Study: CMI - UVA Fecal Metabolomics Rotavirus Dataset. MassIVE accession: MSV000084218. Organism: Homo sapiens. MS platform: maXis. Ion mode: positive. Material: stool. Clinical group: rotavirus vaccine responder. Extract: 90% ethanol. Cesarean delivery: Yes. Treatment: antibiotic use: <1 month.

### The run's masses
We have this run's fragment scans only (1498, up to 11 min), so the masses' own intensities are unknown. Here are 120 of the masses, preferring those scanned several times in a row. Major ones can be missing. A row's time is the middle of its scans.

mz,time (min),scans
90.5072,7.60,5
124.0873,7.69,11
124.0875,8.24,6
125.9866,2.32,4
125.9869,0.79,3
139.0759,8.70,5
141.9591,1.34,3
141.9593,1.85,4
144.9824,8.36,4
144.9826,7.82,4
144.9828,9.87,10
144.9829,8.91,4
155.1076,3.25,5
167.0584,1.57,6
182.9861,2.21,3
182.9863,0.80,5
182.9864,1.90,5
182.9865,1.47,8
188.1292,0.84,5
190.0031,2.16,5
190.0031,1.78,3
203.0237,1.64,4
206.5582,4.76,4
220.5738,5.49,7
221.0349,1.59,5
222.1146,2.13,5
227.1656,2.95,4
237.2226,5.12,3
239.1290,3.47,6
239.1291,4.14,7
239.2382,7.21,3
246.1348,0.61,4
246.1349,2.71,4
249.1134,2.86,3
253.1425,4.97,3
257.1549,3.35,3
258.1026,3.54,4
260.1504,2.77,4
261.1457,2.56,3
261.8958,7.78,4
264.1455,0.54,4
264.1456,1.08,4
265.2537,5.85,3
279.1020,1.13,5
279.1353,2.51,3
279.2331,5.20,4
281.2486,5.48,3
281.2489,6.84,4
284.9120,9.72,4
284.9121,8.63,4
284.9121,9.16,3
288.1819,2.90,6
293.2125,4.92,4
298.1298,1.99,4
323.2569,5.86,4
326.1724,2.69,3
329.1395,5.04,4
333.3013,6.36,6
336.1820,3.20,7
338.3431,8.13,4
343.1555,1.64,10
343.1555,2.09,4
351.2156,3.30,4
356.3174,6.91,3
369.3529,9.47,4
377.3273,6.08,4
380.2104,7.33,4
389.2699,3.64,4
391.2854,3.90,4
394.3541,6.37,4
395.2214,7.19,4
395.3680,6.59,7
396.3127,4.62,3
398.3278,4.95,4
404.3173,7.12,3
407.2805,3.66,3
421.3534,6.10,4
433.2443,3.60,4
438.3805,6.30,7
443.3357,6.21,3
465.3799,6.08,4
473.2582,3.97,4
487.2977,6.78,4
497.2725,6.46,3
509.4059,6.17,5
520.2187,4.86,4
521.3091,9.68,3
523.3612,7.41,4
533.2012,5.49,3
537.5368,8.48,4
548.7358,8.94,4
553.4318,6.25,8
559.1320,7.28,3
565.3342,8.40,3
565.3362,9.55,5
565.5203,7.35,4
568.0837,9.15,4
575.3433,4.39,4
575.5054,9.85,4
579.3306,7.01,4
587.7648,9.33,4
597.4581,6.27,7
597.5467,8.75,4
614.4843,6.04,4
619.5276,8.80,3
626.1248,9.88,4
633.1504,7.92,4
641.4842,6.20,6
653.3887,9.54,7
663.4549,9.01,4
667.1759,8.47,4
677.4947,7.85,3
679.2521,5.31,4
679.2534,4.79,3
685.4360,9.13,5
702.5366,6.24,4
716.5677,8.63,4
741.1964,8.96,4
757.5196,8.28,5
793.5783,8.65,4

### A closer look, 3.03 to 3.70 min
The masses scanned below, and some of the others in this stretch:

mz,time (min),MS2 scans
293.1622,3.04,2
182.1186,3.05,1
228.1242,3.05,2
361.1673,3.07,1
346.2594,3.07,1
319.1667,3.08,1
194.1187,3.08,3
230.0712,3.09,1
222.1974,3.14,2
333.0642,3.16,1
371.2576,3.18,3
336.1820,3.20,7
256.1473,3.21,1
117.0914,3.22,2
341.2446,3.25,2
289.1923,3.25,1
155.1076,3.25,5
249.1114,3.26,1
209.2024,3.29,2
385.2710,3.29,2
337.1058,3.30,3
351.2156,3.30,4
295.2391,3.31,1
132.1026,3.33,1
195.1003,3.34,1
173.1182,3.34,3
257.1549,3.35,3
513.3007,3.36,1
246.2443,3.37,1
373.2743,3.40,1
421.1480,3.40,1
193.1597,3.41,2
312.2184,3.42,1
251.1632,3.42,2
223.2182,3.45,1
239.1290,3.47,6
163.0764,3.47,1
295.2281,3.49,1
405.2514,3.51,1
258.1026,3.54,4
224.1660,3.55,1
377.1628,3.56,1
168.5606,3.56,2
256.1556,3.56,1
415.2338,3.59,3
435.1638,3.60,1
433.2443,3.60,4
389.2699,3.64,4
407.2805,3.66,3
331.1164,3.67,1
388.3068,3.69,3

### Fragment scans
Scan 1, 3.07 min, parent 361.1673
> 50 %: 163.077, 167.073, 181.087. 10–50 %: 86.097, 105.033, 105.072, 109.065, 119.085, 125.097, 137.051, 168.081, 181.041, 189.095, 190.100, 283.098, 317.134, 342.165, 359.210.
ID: The ion at 181.087 would be the monomer if this is a proton-bound dimer. Low-mass fragments fit 119.085 C9H11+, 109.065 C7H9O+, 86.097 C5H12N+.

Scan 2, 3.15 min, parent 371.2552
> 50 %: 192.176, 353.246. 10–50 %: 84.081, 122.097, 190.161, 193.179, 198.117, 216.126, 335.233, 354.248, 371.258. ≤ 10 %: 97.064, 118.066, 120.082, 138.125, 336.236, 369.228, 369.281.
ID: C19H35N2O5+; most likely C19H34N2O5 as [M+H]+. No structure assigned. Estimated probability 0.89.
Annotated peaks:
84.081: C5H10N+
118.066: C8H8N+
120.082: C8H10N+
122.097: C8H12N+
190.161: C13H20N+
192.176: C13H22N+
198.117: C13H14N2+•
335.233: C19H31N2O3+
353.246: C19H33N2O4+
371.258: C19H35N2O5+ (precursor)

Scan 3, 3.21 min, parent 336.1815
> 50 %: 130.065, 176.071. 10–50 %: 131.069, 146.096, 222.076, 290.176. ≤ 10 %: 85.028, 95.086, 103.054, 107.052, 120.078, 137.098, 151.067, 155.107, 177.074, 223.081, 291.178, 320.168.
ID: C18H26NO5+; most likely C18H25NO5 as [M+H]+. No structure assigned. Estimated probability 0.96. Likely class: Carboxylic acids and derivatives.
Annotated peaks:
95.086: C7H11+
130.065: C9H8N+
155.107: C9H15O2+
176.071: C10H10NO2+
222.076: C11H12NO4+
290.176: C17H24NO3+
Candidates for C18H25NO5 [M+H]+, with the chance of each:
CCCCCC(=O)CC(NC(Cc1ccccc1)C(=O)O)C(=O)O (in silico): 17%
something else: 83%

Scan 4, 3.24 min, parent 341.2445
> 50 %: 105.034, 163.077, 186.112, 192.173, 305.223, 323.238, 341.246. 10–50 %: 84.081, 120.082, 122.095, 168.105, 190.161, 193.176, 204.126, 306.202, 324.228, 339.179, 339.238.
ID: C18H33N2O4+; most likely C18H32N2O4 as [M+H]+. No structure assigned.

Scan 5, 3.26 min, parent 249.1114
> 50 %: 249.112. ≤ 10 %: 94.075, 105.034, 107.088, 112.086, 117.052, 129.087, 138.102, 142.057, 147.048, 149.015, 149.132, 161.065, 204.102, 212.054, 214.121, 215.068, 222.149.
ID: Best ion formula, uncertain: C12H18NaO4+. This scan alone may not settle the call.

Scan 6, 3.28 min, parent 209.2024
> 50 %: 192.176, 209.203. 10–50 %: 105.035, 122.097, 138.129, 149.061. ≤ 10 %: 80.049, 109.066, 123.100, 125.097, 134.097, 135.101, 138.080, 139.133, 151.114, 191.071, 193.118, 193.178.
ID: Ion formula C13H25N2+; adduct and structure open. Estimated probability 0.94.
Annotated peaks:
122.097: C8H12N+
138.129: C9H16N+
192.176: C13H22N+
209.203: C13H25N2+ (precursor)

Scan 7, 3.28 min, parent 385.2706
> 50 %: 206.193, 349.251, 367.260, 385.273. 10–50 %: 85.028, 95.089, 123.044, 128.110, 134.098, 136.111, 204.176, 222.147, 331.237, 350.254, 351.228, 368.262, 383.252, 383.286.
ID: Precursor loses H2O to 367.260. Low-mass fragments fit 85.028 C4H5O2+.

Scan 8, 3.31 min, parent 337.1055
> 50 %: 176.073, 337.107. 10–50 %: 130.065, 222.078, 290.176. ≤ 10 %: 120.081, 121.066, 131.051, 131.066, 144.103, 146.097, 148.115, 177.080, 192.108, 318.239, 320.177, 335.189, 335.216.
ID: Best ion formula, uncertain: C18H18NaO5+. This ion alone may not settle the call. Some main peaks are unassigned, so the spectrum may be mixed.

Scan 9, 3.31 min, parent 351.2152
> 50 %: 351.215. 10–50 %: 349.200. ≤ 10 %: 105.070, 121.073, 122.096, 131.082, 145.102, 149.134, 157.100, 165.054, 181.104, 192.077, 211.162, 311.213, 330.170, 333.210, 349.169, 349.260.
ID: Best ion formula, uncertain: C18H32NaO5+. This scan alone may not settle the call.

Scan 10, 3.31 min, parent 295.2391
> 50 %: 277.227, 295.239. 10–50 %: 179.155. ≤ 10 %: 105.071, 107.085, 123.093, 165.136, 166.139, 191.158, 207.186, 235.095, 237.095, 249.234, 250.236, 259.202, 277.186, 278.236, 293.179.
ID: Ion formula C17H31N2O2+; adduct and structure open. Estimated probability 0.91.
Annotated peaks:
105.071: C8H9+
123.093: C7H11N2+
179.155: C11H19N2+
207.186: C13H23N2+
249.234: C16H29N2+
277.227: C17H29N2O+
295.239: C17H31N2O2+ (precursor)

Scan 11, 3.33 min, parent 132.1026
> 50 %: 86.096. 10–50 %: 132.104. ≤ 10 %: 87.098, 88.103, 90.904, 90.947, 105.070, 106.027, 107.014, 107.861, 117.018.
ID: C6H14NO2+; most likely C6H13NO2 as [M+H]+. No structure assigned. Estimated probability 0.88. Likely class: Carboxylic acids and derivatives. This scan alone may not settle the call.
Annotated peaks:
86.096: C5H12N+
132.104: C6H14NO2+ (precursor)
Candidates for C6H13NO2 [M+H]+, with the chance of each:
Isoleucine, CCC(C)C(N)C(=O)O: 10%
butylaminomethyl formate, CCCCNCOC=O: 3%
something else: 87%

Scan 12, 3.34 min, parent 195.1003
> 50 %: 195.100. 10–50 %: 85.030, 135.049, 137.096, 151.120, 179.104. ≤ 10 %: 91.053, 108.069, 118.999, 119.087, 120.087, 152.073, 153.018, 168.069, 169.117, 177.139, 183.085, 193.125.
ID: Ion formula C9H16NaO3+; adduct and structure open. This ion alone may not settle the call.

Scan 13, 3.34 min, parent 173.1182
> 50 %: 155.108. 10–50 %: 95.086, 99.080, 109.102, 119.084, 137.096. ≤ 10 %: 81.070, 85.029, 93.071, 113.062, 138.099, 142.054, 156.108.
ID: C9H17O3+; most likely C9H16O3 as [M+H]+. No structure assigned. This scan alone may not settle the call. Estimated probability 0.86.
Annotated peaks:
85.029: C4H5O2+
95.086: C7H11+
99.080: C6H11O+
109.102: C8H13+
137.096: C9H13O+
155.108: C9H15O2+

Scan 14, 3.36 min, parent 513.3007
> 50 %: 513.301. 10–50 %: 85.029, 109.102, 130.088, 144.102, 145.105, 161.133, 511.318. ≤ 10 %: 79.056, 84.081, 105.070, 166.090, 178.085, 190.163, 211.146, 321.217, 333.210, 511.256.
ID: Low-mass fragments fit 161.133 C12H17+, 109.102 C8H13+, 105.070 C8H9+, 85.029 C4H5O2+, 84.081 C5H10N+.

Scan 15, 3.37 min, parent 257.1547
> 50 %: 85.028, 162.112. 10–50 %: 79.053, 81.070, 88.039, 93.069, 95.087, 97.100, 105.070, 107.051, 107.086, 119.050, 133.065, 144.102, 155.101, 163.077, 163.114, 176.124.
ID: Best ion formula, uncertain: C17H21O2+. This scan alone may not settle the call.

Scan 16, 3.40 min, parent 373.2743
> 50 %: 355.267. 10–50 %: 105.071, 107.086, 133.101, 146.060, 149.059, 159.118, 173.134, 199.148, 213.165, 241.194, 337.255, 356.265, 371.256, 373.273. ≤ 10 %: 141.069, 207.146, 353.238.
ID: Ion formula C24H37O3+; adduct and structure open.

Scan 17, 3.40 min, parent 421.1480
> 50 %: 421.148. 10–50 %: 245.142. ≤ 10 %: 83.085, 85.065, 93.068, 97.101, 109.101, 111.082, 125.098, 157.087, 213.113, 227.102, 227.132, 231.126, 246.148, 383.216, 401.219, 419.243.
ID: Best ion formula, uncertain: C19H26NaO9+. This ion alone may not settle the call.

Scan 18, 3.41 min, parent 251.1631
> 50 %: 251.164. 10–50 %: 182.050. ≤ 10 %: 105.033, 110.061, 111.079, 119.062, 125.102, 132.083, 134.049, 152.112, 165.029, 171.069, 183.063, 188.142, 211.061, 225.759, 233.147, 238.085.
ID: No annotation.

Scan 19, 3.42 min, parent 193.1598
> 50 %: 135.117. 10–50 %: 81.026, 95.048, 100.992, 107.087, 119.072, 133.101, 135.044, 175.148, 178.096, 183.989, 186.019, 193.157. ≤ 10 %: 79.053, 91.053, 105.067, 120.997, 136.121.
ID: Ion formula C13H21O+; adduct and structure open. Estimated probability 0.99.
Annotated peaks:
107.087: C8H11+
135.117: C10H15+
175.148: C13H19+
Candidates for C13H20O [M+H]+, with the chance of each:
Ionone, CC(=O)C=CC1C(C)=CCCC1(C)C: 25%
pseudoionone, CC(=O)C=CC=C(C)CCC=C(C)C: 12%
gamma-ionone, C=C1CCCC(C)(C)C1C=CC(C)=O: 10%
CC(=O)CCC1=C(C)C=CCC1(C)C: 9%
something else: 44%

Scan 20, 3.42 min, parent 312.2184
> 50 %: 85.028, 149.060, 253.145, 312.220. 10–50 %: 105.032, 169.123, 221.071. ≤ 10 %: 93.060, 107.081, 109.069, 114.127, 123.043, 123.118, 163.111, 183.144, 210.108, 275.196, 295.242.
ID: Ion formula C17H30NO4+; adduct and structure open. Estimated probability 0.97.
Annotated peaks:
85.028: C4H5O2+
123.118: C9H15+
149.060: C9H9O2+
169.123: C10H17O2+
253.145: C14H21O4+
312.220: C17H30NO4+ (precursor)

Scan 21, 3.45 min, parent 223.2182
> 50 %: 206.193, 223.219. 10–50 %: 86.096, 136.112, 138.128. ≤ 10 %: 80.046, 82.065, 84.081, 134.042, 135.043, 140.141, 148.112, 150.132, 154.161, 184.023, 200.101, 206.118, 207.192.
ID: Precursor loses NH3 to 206.193. Low-mass fragments fit 138.128 C9H16N+, 136.112 C9H14N+, 86.096 C5H12N+, 84.081 C5H10N+, 82.065 C5H8N+.

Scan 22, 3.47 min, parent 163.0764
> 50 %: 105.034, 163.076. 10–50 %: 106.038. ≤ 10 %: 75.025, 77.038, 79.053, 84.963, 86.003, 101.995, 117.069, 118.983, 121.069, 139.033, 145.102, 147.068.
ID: C10H11O2+; most likely C10H10O2 as [M+H]+. No structure assigned. This scan alone may not settle the call. Estimated probability 0.85.
Annotated peaks:
77.038: C6H5+
105.034: C7H5O+
163.076: C10H11O2+ (precursor)
Candidates for C10H10O2 [M+H]+, with the chance of each:
Benzoylacetone, CC(=O)CC(=O)c1ccccc1: 22%
1-(7-methoxycyclohepta-1,3,4,6-tetraen-1-yl)ethanone, COC1=CC=C=CC=C1C(C)=O: 12%
3-methyl-2,4-benzodioxepine, CC1OC=c2ccccc2=CO1: 11%
Allyl benzoate, C=CCOC(=O)c1ccccc1: 11%
something else: 44%

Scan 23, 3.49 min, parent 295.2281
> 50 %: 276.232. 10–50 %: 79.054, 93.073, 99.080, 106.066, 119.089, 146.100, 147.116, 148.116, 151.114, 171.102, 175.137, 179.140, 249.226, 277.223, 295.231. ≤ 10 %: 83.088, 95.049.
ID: Ion formula C18H31O3+; adduct and structure open. Some main peaks are unassigned, so the spectrum may be mixed.

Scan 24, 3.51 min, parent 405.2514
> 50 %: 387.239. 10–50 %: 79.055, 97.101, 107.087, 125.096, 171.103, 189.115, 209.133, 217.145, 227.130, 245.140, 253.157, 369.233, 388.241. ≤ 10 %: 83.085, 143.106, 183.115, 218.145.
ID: Best ion formula, uncertain: C20H37O8+.
Annotated peaks:
79.055: C6H7+
83.085: C6H11+
97.101: C7H13+
107.087: C8H11+
125.096: C8H13O+
171.103: C9H15O3+
209.133: C16H17+
217.145: C11H21O4+
227.130: C12H19O4+
245.140: C12H21O5+
387.239: C20H35O7+

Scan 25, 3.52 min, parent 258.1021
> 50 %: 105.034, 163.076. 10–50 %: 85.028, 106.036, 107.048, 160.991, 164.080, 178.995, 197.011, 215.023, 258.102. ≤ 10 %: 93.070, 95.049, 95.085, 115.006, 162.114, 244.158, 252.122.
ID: Low-mass fragments fit 93.070 C7H9+, 85.028 C4H5O2+.

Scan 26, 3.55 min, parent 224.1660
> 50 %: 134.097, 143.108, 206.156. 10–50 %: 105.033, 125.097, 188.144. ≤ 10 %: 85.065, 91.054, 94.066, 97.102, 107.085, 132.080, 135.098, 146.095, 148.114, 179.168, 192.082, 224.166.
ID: C13H22NO2+; most likely C13H21NO2 as [M+H]+. No structure assigned. Estimated probability 0.94.
Annotated peaks:
85.065: C5H9O+
91.054: C7H7+
94.066: C6H8N+
97.102: C7H13+
105.033: C7H5O+
107.085: C8H11+
125.097: C8H13O+
134.097: C9H12N+
143.108: C8H15O2+
188.144: C13H18N+
224.166: C13H22NO2+ (precursor)

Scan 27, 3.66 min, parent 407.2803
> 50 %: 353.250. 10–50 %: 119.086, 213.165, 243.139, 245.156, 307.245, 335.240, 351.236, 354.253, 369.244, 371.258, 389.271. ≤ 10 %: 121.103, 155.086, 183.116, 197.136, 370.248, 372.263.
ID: [M+H]+ of C24H38O5. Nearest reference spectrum 3-alpha-7-beta-12-keto, C1(C(C)CCC(=O)O)CCC2C3C(O)CC4CC(O)CCC4(C)C3CC(=O)C12C; the fit is partial, so an isomer is as likely. Belongs to Lipids and lipid-like molecules > Steroids and steroid derivatives.
Annotated peaks:
119.086: C9H11+
213.165: C16H21+
307.245: C23H31+
335.240: C24H31O+
353.250: C24H33O2+
371.258: C24H35O3+
389.271: C24H37O4+

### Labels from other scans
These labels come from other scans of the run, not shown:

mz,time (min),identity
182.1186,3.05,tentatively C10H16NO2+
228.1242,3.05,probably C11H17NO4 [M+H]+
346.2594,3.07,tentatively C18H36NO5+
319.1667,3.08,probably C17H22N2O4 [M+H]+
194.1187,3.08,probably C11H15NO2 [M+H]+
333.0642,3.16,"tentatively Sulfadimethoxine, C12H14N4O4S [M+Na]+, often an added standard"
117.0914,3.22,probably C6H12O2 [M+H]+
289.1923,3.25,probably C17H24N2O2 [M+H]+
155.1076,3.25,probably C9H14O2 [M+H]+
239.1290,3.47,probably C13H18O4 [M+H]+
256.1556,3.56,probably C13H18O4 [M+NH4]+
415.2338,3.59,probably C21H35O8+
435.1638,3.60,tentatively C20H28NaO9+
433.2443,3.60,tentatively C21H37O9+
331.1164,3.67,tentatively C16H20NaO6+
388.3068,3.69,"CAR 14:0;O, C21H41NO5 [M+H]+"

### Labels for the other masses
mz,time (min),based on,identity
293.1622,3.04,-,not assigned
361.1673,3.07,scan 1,not assigned
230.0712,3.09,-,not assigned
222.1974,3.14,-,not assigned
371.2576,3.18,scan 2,probably C19H34N2O5 [M+H]+
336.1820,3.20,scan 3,probably C18H25NO5 [M+H]+
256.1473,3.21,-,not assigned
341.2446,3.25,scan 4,probably C18H32N2O4 [M+H]+
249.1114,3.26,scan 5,tentatively C12H18NaO4+
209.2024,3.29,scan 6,C13H25N2+
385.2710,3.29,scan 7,not assigned
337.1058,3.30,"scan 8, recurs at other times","tentatively C18H18NaO5+ (the spectrum may be mixed) (perhaps background, or a peak's tail)"
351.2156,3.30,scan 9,tentatively C18H32NaO5+
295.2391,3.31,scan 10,C17H31N2O2+
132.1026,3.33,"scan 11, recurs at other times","probably C6H13NO2 [M+H]+ (perhaps background, or a peak's tail)"
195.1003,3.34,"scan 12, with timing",probably [M+Na]+ of the molecule that gives 173.1182 (C9H16O3)
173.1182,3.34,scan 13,probably C9H16O3 [M+H]+
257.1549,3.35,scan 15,tentatively C17H21O2+
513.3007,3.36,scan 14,not assigned
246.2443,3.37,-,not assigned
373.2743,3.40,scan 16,probably C24H37O3+
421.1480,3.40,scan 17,tentatively C19H26NaO9+
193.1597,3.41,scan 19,C13H21O+
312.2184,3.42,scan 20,C17H30NO4+
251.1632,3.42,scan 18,not assigned
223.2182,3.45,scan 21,not assigned
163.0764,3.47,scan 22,probably C10H10O2 [M+H]+
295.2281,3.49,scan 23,probably C18H31O3+ (the spectrum may be mixed)
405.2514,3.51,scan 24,tentatively C20H37O8+
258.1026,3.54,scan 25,not assigned
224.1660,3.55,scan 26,probably C13H21NO2 [M+H]+
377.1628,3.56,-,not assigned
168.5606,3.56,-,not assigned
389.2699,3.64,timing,probably [M+H-H2O]+ of the molecule that gives 407.2805 (tentatively 3-alpha-7-beta-12-keto or an isomer)
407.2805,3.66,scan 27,"tentatively 3-alpha-7-beta-12-keto or an isomer, C24H38O5 [M+H]+"

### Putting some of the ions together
- At 3.34 min, 2 masses probably come from one molecule, C9H16O3: 173.1182 [M+H]+ and 195.1003 [M+Na]+.
- At 3.66 min, 2 masses probably come from one molecule, tentatively 3-alpha-7-beta-12-keto or an isomer (C24H38O5): 407.2805 [M+H]+ and 389.2699 [M+H-H2O]+.